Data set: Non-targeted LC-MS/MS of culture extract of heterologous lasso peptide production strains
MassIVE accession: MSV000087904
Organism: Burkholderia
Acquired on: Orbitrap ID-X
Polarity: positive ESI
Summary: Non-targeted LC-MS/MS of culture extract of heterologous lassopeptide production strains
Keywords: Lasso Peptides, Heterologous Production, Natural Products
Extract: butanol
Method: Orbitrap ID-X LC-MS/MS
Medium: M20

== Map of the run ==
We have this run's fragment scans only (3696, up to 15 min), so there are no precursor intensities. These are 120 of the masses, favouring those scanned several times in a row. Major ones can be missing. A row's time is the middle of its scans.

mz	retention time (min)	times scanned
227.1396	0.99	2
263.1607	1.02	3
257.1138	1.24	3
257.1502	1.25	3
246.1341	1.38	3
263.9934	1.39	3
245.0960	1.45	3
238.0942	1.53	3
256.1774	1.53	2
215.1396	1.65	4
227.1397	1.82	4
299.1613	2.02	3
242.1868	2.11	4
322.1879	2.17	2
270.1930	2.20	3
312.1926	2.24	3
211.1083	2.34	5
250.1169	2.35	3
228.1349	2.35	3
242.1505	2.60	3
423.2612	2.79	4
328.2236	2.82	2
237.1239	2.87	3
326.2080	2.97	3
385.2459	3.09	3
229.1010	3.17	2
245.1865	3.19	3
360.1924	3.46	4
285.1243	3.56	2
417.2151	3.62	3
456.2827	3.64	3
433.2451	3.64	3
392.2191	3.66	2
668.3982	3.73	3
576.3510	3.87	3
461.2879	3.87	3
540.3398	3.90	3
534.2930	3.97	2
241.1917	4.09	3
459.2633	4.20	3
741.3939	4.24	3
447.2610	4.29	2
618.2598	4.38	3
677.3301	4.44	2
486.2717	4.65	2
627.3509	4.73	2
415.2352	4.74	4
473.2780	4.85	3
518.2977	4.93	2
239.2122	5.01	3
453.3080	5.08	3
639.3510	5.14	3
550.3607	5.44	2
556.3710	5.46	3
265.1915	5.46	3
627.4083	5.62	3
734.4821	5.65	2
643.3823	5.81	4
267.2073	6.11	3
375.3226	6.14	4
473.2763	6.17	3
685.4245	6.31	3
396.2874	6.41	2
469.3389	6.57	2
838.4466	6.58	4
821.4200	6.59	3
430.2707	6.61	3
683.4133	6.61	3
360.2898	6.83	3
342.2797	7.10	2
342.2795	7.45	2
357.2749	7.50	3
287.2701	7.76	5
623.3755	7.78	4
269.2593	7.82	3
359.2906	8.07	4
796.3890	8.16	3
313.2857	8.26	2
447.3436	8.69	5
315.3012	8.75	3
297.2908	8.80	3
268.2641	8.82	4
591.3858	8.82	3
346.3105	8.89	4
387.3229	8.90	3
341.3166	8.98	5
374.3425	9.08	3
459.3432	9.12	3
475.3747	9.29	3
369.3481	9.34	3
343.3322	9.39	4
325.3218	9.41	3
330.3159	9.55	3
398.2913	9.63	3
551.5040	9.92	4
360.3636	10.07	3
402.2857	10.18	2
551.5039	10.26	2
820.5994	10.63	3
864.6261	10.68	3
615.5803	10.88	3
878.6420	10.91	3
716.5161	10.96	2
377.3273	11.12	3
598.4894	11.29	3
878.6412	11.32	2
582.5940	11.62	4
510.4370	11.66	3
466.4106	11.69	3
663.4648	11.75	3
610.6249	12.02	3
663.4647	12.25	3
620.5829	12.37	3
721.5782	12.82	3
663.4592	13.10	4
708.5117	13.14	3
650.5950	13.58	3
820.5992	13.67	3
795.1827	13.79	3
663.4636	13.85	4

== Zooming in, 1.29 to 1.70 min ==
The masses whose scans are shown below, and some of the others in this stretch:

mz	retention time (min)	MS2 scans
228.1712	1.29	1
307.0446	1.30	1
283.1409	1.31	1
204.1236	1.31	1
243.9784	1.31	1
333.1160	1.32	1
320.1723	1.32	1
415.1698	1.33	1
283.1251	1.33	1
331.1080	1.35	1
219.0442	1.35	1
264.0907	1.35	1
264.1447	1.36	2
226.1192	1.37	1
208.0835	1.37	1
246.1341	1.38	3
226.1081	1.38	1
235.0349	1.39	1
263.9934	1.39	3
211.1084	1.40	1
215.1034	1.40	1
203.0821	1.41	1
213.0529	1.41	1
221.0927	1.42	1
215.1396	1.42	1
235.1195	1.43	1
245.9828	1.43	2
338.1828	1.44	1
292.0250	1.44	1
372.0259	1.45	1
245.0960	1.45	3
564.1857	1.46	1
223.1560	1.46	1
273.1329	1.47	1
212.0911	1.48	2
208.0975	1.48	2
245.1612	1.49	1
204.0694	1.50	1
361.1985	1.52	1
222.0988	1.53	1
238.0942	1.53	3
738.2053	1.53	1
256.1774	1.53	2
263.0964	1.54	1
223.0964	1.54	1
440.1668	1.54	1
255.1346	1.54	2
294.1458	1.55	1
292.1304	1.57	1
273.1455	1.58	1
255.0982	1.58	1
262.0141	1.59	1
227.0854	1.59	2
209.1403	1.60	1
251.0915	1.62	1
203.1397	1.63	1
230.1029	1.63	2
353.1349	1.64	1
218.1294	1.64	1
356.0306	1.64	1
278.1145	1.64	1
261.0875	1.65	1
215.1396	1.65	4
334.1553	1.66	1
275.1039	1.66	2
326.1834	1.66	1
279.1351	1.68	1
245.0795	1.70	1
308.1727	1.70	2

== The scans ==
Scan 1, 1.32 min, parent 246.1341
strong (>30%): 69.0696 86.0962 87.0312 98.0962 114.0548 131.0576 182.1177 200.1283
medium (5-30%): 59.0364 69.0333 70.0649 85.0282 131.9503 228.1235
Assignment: The ion is C11H20NO5+. Estimated probability 0.99.
Fragment ions:
- 69.0333 C4H5O+
- 69.0696 C5H9+
- 70.0649 C4H8N+
- 85.0282 C4H5O2+
- 86.0962 C5H12N+
- 98.0962 C6H12N+
- 114.0548 C5H8NO2+
- 182.1177 C10H16NO2+
- 200.1283 C10H18NO3+
- 228.1235 C11H18NO4+

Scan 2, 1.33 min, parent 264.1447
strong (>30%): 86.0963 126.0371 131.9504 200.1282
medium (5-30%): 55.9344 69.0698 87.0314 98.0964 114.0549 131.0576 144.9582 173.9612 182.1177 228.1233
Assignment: The ion is C11H22NO6+. Estimated probability 0.98.
Fragment ions:
- 69.0698 C5H9+
- 86.0963 C5H12N+
- 98.0964 C6H12N+
- 114.0549 C5H8NO2+
- 182.1177 C10H16NO2+
- 200.1282 C10H18NO3+
- 228.1233 C11H18NO4+

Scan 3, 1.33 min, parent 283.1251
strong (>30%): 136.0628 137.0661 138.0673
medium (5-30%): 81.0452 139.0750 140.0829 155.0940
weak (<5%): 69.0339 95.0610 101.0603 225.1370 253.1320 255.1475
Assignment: Losses from the precursor: C6H10O4 to 137.0661. Small ions: 81.0452 C4H5N2+.

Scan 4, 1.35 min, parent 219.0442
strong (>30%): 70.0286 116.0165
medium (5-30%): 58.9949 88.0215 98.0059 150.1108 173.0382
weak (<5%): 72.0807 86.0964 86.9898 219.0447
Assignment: Ion C7H11N2O4S+, likely [M+H]+ of C7H10N2O4S; structure open. Estimated probability 0.75.
Fragment ions:
- 58.9949 C2H3S+
- 70.0286 C3H4NO+
- 86.9898 C3H3OS+
- 88.0215 C3H6NS+
- 98.0059 C4H4NS+
- 116.0165 C4H6NOS+
- 173.0382 C6H9N2O2S+
- 219.0447 precursor

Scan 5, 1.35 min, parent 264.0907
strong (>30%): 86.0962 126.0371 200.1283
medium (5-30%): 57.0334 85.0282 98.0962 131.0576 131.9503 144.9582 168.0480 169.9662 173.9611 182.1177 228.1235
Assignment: Small ions: 98.0962 C6H12N+, 86.0962 C5H12N+, 85.0282 C4H5O2+, 57.0334 C3H5O+. Often a marker: 86.0962 (leucine or isoleucine immonium); isomers are possible. Tentative formulas, best first: C10H18NO5S+ 0.38.

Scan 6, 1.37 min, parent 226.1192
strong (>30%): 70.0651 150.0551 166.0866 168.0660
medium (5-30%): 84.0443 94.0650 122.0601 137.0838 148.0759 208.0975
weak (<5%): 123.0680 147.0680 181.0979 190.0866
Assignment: Ion C10H16N3O3+, likely [M+H]+ of C10H15N3O3; structure open. Estimated probability 0.77.
Fragment ions:
- 70.0651 C4H8N+
- 84.0443 C4H6NO+
- 94.0650 C6H8N+
- 122.0601 C7H8NO+
- 137.0838 C8H11NO+•
- 148.0759 C9H10NO+
- 150.0551 C8H8NO2+
- 166.0866 C9H12NO2+
- 168.0660 C8H10NO3+

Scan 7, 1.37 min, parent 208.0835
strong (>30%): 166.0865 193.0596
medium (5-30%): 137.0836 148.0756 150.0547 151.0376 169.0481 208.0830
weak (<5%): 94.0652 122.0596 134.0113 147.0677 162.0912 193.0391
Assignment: Best ion formula, uncertain: C8H10N5O2+. Estimated probability 0.67.
Fragment ions:
- 151.0376 C6H5N3O2+•
- 193.0596 C7H7N5O2+•
- 208.0830 precursor

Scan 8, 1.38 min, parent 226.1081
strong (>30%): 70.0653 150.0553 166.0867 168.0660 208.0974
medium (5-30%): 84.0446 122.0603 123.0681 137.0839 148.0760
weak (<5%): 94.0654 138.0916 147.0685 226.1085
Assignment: Ion C11H16NO4+, likely [M+H]+ of C11H15NO4; structure open. Estimated probability 0.98.
Fragment ions:
- 70.0653 C4H8N+
- 84.0446 C4H6NO+
- 94.0654 C6H8N+
- 122.0603 C7H8NO+
- 137.0839 C8H11NO+•
- 148.0760 C9H10NO+
- 150.0553 C8H8NO2+
- 166.0867 C9H12NO2+
- 168.0660 C8H10NO3+
- 208.0974 C11H14NO3+
- 226.1085 precursor
Structure candidates for C11H15NO4 [M+H]+, most likely first:
- CCC1OCc2c(CO)cnc(CO)c2O1 (0.17)
- CC(=O)CC(O)c1c(CO)cnc(C)c1O (in silico) (0.11)
- CC1(C)OCc2c(CO)cnc(CO)c2O1 (0.03)
- other (0.69)

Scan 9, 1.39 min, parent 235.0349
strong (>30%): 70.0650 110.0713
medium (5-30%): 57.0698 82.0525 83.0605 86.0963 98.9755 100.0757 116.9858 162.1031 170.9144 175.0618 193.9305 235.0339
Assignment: Small ions: 57.0698 C4H9+.

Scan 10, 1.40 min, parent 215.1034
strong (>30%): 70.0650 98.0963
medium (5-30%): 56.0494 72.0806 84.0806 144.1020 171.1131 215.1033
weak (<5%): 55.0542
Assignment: Best ion formula, uncertain: C9H15N2O4+. Estimated probability 0.70.
Fragment ions:
- 56.0494 C3H6N+
- 70.0650 C4H8N+
- 72.0806 C4H10N+
- 84.0806 C5H10N+
- 98.0963 C6H12N+
- 144.1020 C7H14NO2+
- 171.1131 C8H15N2O2+
- 215.1033 precursor

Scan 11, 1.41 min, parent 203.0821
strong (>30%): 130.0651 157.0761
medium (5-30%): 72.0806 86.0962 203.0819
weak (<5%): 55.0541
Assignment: The ion is C11H11N2O2+. Estimated probability 1.00.
Fragment ions:
- 130.0651 C9H8N+
- 157.0761 C10H9N2+
- 203.0819 precursor

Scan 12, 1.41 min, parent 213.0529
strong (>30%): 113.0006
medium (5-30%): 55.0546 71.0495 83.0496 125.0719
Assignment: Best ion formula, uncertain: C6H14O6P+. Estimated probability 0.61.
Fragment ions:
- 55.0546 C4H7+
- 71.0495 C4H7O+
- 83.0496 C5H7O+
- 113.0006 CH6O4P+

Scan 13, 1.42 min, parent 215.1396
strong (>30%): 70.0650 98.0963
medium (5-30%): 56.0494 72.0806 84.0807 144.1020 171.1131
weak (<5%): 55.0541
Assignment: Ion C10H19N2O3+, likely [M+H]+ of C10H18N2O3; structure open. Estimated probability 0.85.
Fragment ions:
- 56.0494 C3H6N+
- 70.0650 C4H8N+
- 72.0806 C4H10N+
- 84.0807 C5H10N+
- 98.0963 C6H12N+
- 144.1020 C7H14NO2+
- 171.1131 C8H15N2O2+

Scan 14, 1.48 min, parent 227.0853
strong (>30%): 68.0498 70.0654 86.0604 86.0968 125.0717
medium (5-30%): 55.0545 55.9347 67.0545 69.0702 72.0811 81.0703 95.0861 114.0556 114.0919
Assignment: Best ion formula, uncertain: C10H15N2O2S+. This ion alone may not settle the call. Estimated probability 0.79.
Fragment ions:
- 55.0545 C4H7+
- 67.0545 C5H7+
- 68.0498 C4H6N+
- 69.0702 C5H9+
- 70.0654 C4H8N+
- 72.0811 C4H10N+
- 81.0703 C6H9+
- 86.0604 C4H8NO+
- 86.0968 C5H12N+
- 95.0861 C7H11+
- 114.0556 C5H8NO2+
- 114.0919 C6H12NO+
- 125.0717 C6H9N2O+

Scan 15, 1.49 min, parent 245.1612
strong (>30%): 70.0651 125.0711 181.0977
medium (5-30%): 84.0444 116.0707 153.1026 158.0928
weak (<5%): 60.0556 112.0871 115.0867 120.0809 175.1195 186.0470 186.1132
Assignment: Ion C10H21N4O3+, likely [M+H]+ of C10H20N4O3; structure open. Estimated probability 0.82.
Fragment ions:
- 70.0651 C4H8N+
- 84.0444 C4H6NO+
- 115.0867 C5H11N2O+
- 116.0707 C5H10NO2+
- 120.0809 C8H10N+
- 125.0711 C6H9N2O+
- 153.1026 C8H13N2O+
- 158.0928 C6H12N3O2+
- 181.0977 C9H13N2O2+

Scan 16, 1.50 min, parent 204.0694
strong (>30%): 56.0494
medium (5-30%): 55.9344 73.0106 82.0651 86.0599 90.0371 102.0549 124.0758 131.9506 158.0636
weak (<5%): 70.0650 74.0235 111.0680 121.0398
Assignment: The ion is C8H14NO3S+. Estimated probability 0.99.
Fragment ions:
- 56.0494 C3H6N+
- 73.0106 C3H5S+
- 74.0235 C2H4NO2+
- 82.0651 C5H8N+
- 86.0599 C4H8NO+
- 90.0371 C3H8NS+
- 102.0549 C4H8NO2+
- 124.0758 C7H10NO+
- 158.0636 C7H12NOS+

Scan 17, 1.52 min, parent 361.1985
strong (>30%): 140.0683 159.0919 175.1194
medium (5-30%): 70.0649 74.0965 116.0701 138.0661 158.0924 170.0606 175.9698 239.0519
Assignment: Ion C17H25N6O3+, likely [M+H]+ of C17H24N6O3; structure open. A better scan would help confirm this. Estimated probability 0.90.
Fragment ions:
- 70.0649 C4H8N+
- 74.0965 C4H12N+
- 116.0701 C5H10NO2+
- 138.0661 C6H8N3O+
- 140.0683 C5H8N4O+•
- 158.0924 C6H12N3O2+
- 159.0919 C10H11N2+
- 170.0606 C11H8NO+
- 175.1194 C6H15N4O2+
Structure candidates for C17H24N6O3 [M+H]+, most likely first:
- tryptophylarginine, NC(N)=NCCCC(NC(=O)C(N)Cc1c[nH]c2ccccc12)C(=O)O (0.50)
- N=C(N)NCCCC(N)C(=O)NC(Cc1c[nH]c2ccccc12)C(=O)O (0.09)
- other (0.41)

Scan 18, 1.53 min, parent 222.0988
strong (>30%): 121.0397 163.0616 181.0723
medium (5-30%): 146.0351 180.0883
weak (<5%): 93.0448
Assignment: The ion is C9H12N5O2+. Estimated probability 1.00.
Fragment ions:
- 121.0397 C6H5N2O+
- 146.0351 C7H4N3O+
- 163.0616 C7H7N4O+
- 180.0883 C7H10N5O+
- 181.0723 C7H9N4O2+

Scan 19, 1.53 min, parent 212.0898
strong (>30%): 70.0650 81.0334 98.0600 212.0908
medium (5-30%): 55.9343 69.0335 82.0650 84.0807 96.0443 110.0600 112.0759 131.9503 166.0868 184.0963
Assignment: Ion C10H14NO4+, likely [M+H]+ of C10H13NO4; structure open. Estimated probability 0.74.
Fragment ions:
- 69.0335 C4H5O+
- 70.0650 C4H8N+
- 81.0334 C5H5O+
- 82.0650 C5H8N+
- 84.0807 C5H10N+
- 96.0443 C5H6NO+
- 98.0600 C5H8NO+
- 110.0600 C6H8NO+
- 112.0759 C6H10NO+
- 166.0868 C9H12NO2+
- 184.0963 C9H14NO3+
- 212.0908 precursor

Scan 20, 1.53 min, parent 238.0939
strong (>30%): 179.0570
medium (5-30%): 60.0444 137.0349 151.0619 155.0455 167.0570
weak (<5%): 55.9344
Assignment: Ion C9H12N5O3+, likely [M+H]+ of C9H11N5O3; structure open. Estimated probability 0.99.
Fragment ions:
- 60.0444 C2H6NO+
- 137.0349 C6H5N2O2+
- 151.0619 C6H7N4O+
- 155.0455 C6H7N2O3+
- 167.0570 C6H7N4O2+
- 179.0570 C7H7N4O2+

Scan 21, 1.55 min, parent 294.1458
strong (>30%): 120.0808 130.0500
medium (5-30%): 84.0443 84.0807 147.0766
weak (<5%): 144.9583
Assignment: C14H19N3O4, [M+H]+: Phe-Gln or an isomer (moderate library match). NC(=O)CCC(NC(=O)C(N)Cc1ccccc1)C(=O)O.
Fragment ions:
- 84.0443 C4H6NO+
- 120.0808 C8H10N+
- 130.0500 C5H8NO3+
- 147.0766 C5H11N2O3+

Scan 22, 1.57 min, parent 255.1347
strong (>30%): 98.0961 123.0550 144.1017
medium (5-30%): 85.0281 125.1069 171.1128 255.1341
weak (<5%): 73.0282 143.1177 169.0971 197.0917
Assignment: The ion is C12H19N2O4+. Estimated probability 0.94. Class: Carboxylic acids and derivatives.
Fragment ions:
- 73.0282 C3H5O2+
- 85.0281 C4H5O2+
- 98.0961 C6H12N+
- 123.0550 C6H7N2O+
- 125.1069 C7H13N2+
- 144.1017 C7H14NO2+
- 169.0971 C8H13N2O2+
- 171.1128 C8H15N2O2+
- 255.1341 precursor

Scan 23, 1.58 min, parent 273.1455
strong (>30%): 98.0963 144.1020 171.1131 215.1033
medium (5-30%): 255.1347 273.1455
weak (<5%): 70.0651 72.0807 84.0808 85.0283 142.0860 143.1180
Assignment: Ion C12H21N2O5+, likely [M+H]+ of C12H20N2O5; structure open. Estimated probability 0.73.
Fragment ions:
- 70.0651 C4H8N+
- 72.0807 C4H10N+
- 85.0283 C4H5O2+
- 98.0963 C6H12N+
- 143.1180 C7H15N2O+
- 144.1020 C7H14NO2+
- 171.1131 C8H15N2O2+
- 215.1033 C9H15N2O4+
- 255.1347 C12H19N2O4+
- 273.1455 precursor

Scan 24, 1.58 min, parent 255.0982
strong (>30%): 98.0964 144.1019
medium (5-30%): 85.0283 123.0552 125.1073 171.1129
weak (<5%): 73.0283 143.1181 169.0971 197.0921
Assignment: Tentatively Nicotinamide riboside, NC(=O)c1ccc[n+](C2OC(CO)C(O)C2O)c1 or a related isomer (C11H15N2O5, [M]+). Estimated probability 0.60.
Fragment ions:
- 85.0283 C4H5O2+
- 98.0964 C6H12N+
- 123.0552 C6H7N2O+
- 125.1073 C7H13N2+
- 171.1129 C8H15N2O2+
Structure candidates for C11H15N2O5 [M]+, most likely first:
- Nicotinamide riboside, NC(=O)c1ccc[n+](C2OC(CO)C(O)C2O)c1 (0.43)
- NC(=O)c1ccc[n+](C2(CO)OCC(O)C2O)c1 (0.08)
- other (0.49)

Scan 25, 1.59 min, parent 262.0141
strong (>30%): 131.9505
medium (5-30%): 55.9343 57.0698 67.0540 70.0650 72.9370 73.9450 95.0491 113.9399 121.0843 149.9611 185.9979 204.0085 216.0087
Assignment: Likely iron adduct ion: FeC8H14O6+. Estimated probability 0.63.

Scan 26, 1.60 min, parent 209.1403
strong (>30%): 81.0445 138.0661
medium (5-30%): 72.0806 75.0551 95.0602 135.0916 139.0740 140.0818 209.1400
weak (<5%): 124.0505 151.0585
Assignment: Best ion formula, uncertain: C10H17N4O+. Estimated probability 0.89.
Fragment ions:
- 72.0806 C4H10N+
- 75.0551 C2H7N2O+
- 81.0445 C4H5N2+
- 95.0602 C5H7N2+
- 135.0916 C8H11N2+
- 138.0661 C6H8N3O+
- 139.0740 C6H9N3O+•
- 140.0818 C6H10N3O+
- 209.1400 precursor

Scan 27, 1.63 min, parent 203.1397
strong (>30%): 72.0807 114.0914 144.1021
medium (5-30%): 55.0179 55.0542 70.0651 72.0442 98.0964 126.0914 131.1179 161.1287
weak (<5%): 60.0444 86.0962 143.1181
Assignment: Ion C9H19N2O3+, likely [M+H]+ of C9H18N2O3; structure open. Estimated probability 0.98. Class: Carboxylic acids and derivatives.
Fragment ions:
- 55.0179 C3H3O+
- 55.0542 C4H7+
- 60.0444 C2H6NO+
- 70.0651 C4H8N+
- 72.0442 C3H6NO+
- 72.0807 C4H10N+
- 86.0962 C5H12N+
- 98.0964 C6H12N+
- 114.0914 C6H12NO+
- 126.0914 C7H12NO+
- 131.1179 C6H15N2O+
- 143.1181 C7H15N2O+
- 144.1021 C7H14NO2+
- 161.1287 C7H17N2O2+
Structure candidates for C9H18N2O3 [M+H]+, most likely first:
- CC(=O)NCCCCNC(=O)C(C)O (in silico) (0.14)
- other (0.86)

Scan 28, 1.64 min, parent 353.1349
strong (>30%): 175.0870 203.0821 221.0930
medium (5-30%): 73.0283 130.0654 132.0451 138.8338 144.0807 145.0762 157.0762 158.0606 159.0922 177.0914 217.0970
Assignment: Ion C16H21N2O7+, likely [M+H]+ of C16H20N2O7; structure open. Estimated probability 0.97.
Fragment ions:
- 73.0283 C3H5O2+
- 130.0654 C9H8N+
- 132.0451 C8H6NO+
- 144.0807 C10H10N+
- 145.0762 C9H9N2+
- 157.0762 C10H9N2+
- 158.0606 C10H8NO+
- 159.0922 C10H11N2+
- 175.0870 C10H11N2O+
- 203.0821 C11H11N2O2+
- 217.0970 C12H13N2O2+
- 221.0930 C11H13N2O3+

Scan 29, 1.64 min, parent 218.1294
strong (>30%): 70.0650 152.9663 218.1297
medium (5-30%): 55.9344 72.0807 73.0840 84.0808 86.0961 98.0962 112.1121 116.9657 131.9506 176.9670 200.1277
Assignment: Small ions: 112.1121 C7H14N+, 98.0962 C6H12N+, 86.0961 C5H12N+, 84.0808 C5H10N+, 72.0807 C4H10N+, 70.0650 C4H8N+. Often a marker: 86.0961 (leucine or isoleucine immonium), 84.0808 (lysine or pipecolate immonium), 70.0650 (proline immonium); isomers are possible.

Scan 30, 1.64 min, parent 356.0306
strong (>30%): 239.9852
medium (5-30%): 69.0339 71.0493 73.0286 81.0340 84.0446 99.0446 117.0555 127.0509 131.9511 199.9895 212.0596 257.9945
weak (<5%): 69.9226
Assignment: Small ions: 99.0446 C5H7O2+, 84.0446 C4H6NO+, 81.0340 C5H5O+, 73.0286 C3H5O2+, 71.0493 C4H7O+, 69.0339 C4H5O+.

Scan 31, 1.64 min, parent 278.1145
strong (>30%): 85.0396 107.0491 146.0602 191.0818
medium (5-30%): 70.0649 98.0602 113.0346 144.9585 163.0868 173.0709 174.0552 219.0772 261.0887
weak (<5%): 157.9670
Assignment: Ion C13H16N3O4+, likely [M+H]+ of C13H15N3O4; structure open. Estimated probability 0.81. Class: Carboxylic acids and derivatives.
Fragment ions:
- 70.0649 C4H8N+
- 85.0396 C3H5N2O+
- 98.0602 C5H8NO+
- 107.0491 C7H7O+
- 113.0346 C4H5N2O2+
- 146.0602 C9H8NO+
- 163.0868 C9H11N2O+
- 173.0709 C10H9N2O+
- 174.0552 C10H8NO2+
- 191.0818 C10H11N2O2+
- 219.0772 C11H11N2O3+
Structure candidates for C13H15N3O4 [M+H]+, most likely first:
- NC(=O)CC1NC(=O)C(Cc2ccc(O)cc2)NC1=O (in silico) (0.18)
- other (0.82)

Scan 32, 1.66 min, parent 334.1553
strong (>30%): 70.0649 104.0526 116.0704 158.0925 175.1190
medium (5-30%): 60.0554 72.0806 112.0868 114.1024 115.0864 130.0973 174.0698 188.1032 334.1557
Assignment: Ion C12H24N5O4S+, likely [M+H]+ of C12H23N5O4S; structure open. Estimated probability 0.99. Class: Carboxylic acids and derivatives.
Fragment ions:
- 70.0649 C4H8N+
- 72.0806 C4H10N+
- 104.0526 C4H10NS+
- 112.0868 C5H10N3+
- 114.1024 C5H12N3+
- 115.0864 C5H11N2O+
- 116.0704 C5H10NO2+
- 130.0973 C5H12N3O+
- 158.0925 C6H12N3O2+
- 174.0698 C6H12N3OS+
- 175.1190 C6H15N4O2+
- 188.1032 C7H14N3O3+
- 334.1557 precursor

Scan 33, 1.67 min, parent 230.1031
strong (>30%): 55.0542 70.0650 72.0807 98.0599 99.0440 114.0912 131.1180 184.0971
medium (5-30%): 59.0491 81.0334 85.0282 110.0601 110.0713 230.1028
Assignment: The ion is C10H16NO5+. Estimated probability 0.99.
Fragment ions:
- 55.0542 C4H7+
- 59.0491 C3H7O+
- 70.0650 C4H8N+
- 72.0807 C4H10N+
- 81.0334 C5H5O+
- 85.0282 C4H5O2+
- 98.0599 C5H8NO+
- 99.0440 C5H7O2+
- 110.0601 C6H8NO+
- 114.0912 C6H12NO+
- 184.0971 C9H14NO3+
- 230.1028 precursor

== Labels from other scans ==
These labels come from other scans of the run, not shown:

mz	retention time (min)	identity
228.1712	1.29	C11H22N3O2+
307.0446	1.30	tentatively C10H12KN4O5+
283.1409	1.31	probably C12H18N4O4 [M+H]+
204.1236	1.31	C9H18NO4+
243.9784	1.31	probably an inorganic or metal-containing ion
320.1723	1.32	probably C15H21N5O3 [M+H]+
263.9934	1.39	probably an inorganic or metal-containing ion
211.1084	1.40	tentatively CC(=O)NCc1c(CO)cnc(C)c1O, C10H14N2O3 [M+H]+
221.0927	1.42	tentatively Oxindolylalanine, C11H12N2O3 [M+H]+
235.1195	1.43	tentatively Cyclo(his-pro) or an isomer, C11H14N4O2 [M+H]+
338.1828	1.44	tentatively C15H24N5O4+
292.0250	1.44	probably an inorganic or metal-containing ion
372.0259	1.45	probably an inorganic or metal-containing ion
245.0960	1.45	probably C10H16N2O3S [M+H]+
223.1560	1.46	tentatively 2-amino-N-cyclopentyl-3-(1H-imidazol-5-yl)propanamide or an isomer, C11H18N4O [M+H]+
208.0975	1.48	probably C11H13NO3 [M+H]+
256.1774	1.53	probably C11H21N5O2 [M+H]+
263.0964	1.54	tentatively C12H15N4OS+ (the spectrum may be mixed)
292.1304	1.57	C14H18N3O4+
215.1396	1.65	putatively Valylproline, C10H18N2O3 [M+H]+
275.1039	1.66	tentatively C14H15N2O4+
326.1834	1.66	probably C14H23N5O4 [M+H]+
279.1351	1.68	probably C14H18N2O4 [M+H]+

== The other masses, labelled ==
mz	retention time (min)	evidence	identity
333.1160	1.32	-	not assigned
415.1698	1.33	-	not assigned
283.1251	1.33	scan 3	not assigned
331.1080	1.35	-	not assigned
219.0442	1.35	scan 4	probably C7H10N2O4S [M+H]+
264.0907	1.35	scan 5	not assigned
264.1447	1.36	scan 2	C11H22NO6+
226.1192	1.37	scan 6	probably C10H15N3O3 [M+H]+
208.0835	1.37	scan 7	tentatively C8H10N5O2+
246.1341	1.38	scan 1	C11H20NO5+
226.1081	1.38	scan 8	probably C11H15NO4 [M+H]+
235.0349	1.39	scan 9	not assigned
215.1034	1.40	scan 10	tentatively C9H15N2O4+
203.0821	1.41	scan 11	C11H11N2O2+
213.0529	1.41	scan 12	tentatively C6H14O6P+
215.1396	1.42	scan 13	probably C10H18N2O3 [M+H]+
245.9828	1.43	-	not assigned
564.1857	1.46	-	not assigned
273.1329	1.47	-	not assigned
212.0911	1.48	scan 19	probably C10H13NO4 [M+H]+
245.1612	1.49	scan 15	probably C10H20N4O3 [M+H]+
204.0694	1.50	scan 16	C8H14NO3S+
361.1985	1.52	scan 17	probably C17H24N6O3 [M+H]+
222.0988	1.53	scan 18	C9H12N5O2+
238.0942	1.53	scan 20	probably C9H11N5O3 [M+H]+
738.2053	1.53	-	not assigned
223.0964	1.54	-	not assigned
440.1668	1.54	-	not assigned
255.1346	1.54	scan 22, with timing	probably [M+H-H2O]+ of the molecule that gives 273.1455 (C12H20N2O5)
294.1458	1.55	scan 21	tentatively Phe-Gln or an isomer, C14H19N3O4 [M+H]+
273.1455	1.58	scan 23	probably C12H20N2O5 [M+H]+
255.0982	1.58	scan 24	tentatively Nicotinamide riboside or an isomer, C11H15N2O5 [M]+
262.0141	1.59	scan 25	probably an iron adduct ion
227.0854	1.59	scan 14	tentatively C10H15N2O2S+
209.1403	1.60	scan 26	tentatively C10H17N4O+
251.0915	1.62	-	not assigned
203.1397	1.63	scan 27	probably C9H18N2O3 [M+H]+
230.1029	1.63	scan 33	C10H16NO5+
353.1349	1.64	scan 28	probably C16H20N2O7 [M+H]+
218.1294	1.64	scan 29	not assigned
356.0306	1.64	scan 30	not assigned
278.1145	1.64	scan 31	probably C13H15N3O4 [M+H]+
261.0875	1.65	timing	probably [M+H-NH3]+ of the molecule that gives 278.1145 (C13H15N3O4)
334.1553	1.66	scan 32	probably C12H23N5O4S [M+H]+
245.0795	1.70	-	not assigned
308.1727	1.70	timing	probably [M+H-H2O]+ of the molecule that gives 326.1834 (C14H23N5O4)

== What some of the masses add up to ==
- At 1.58 min, 2 masses probably come from one molecule, C12H20N2O5: 273.1455 [M+H]+ and 255.1346 [M+H-H2O]+.
- At 1.64 min, 2 masses probably come from one molecule, C13H15N3O4: 278.1145 [M+H]+ and 261.0875 [M+H-NH3]+.
- At 1.66 min, 2 masses probably come from one molecule, C14H23N5O4: 326.1834 [M+H]+ and 308.1727 [M+H-H2O]+.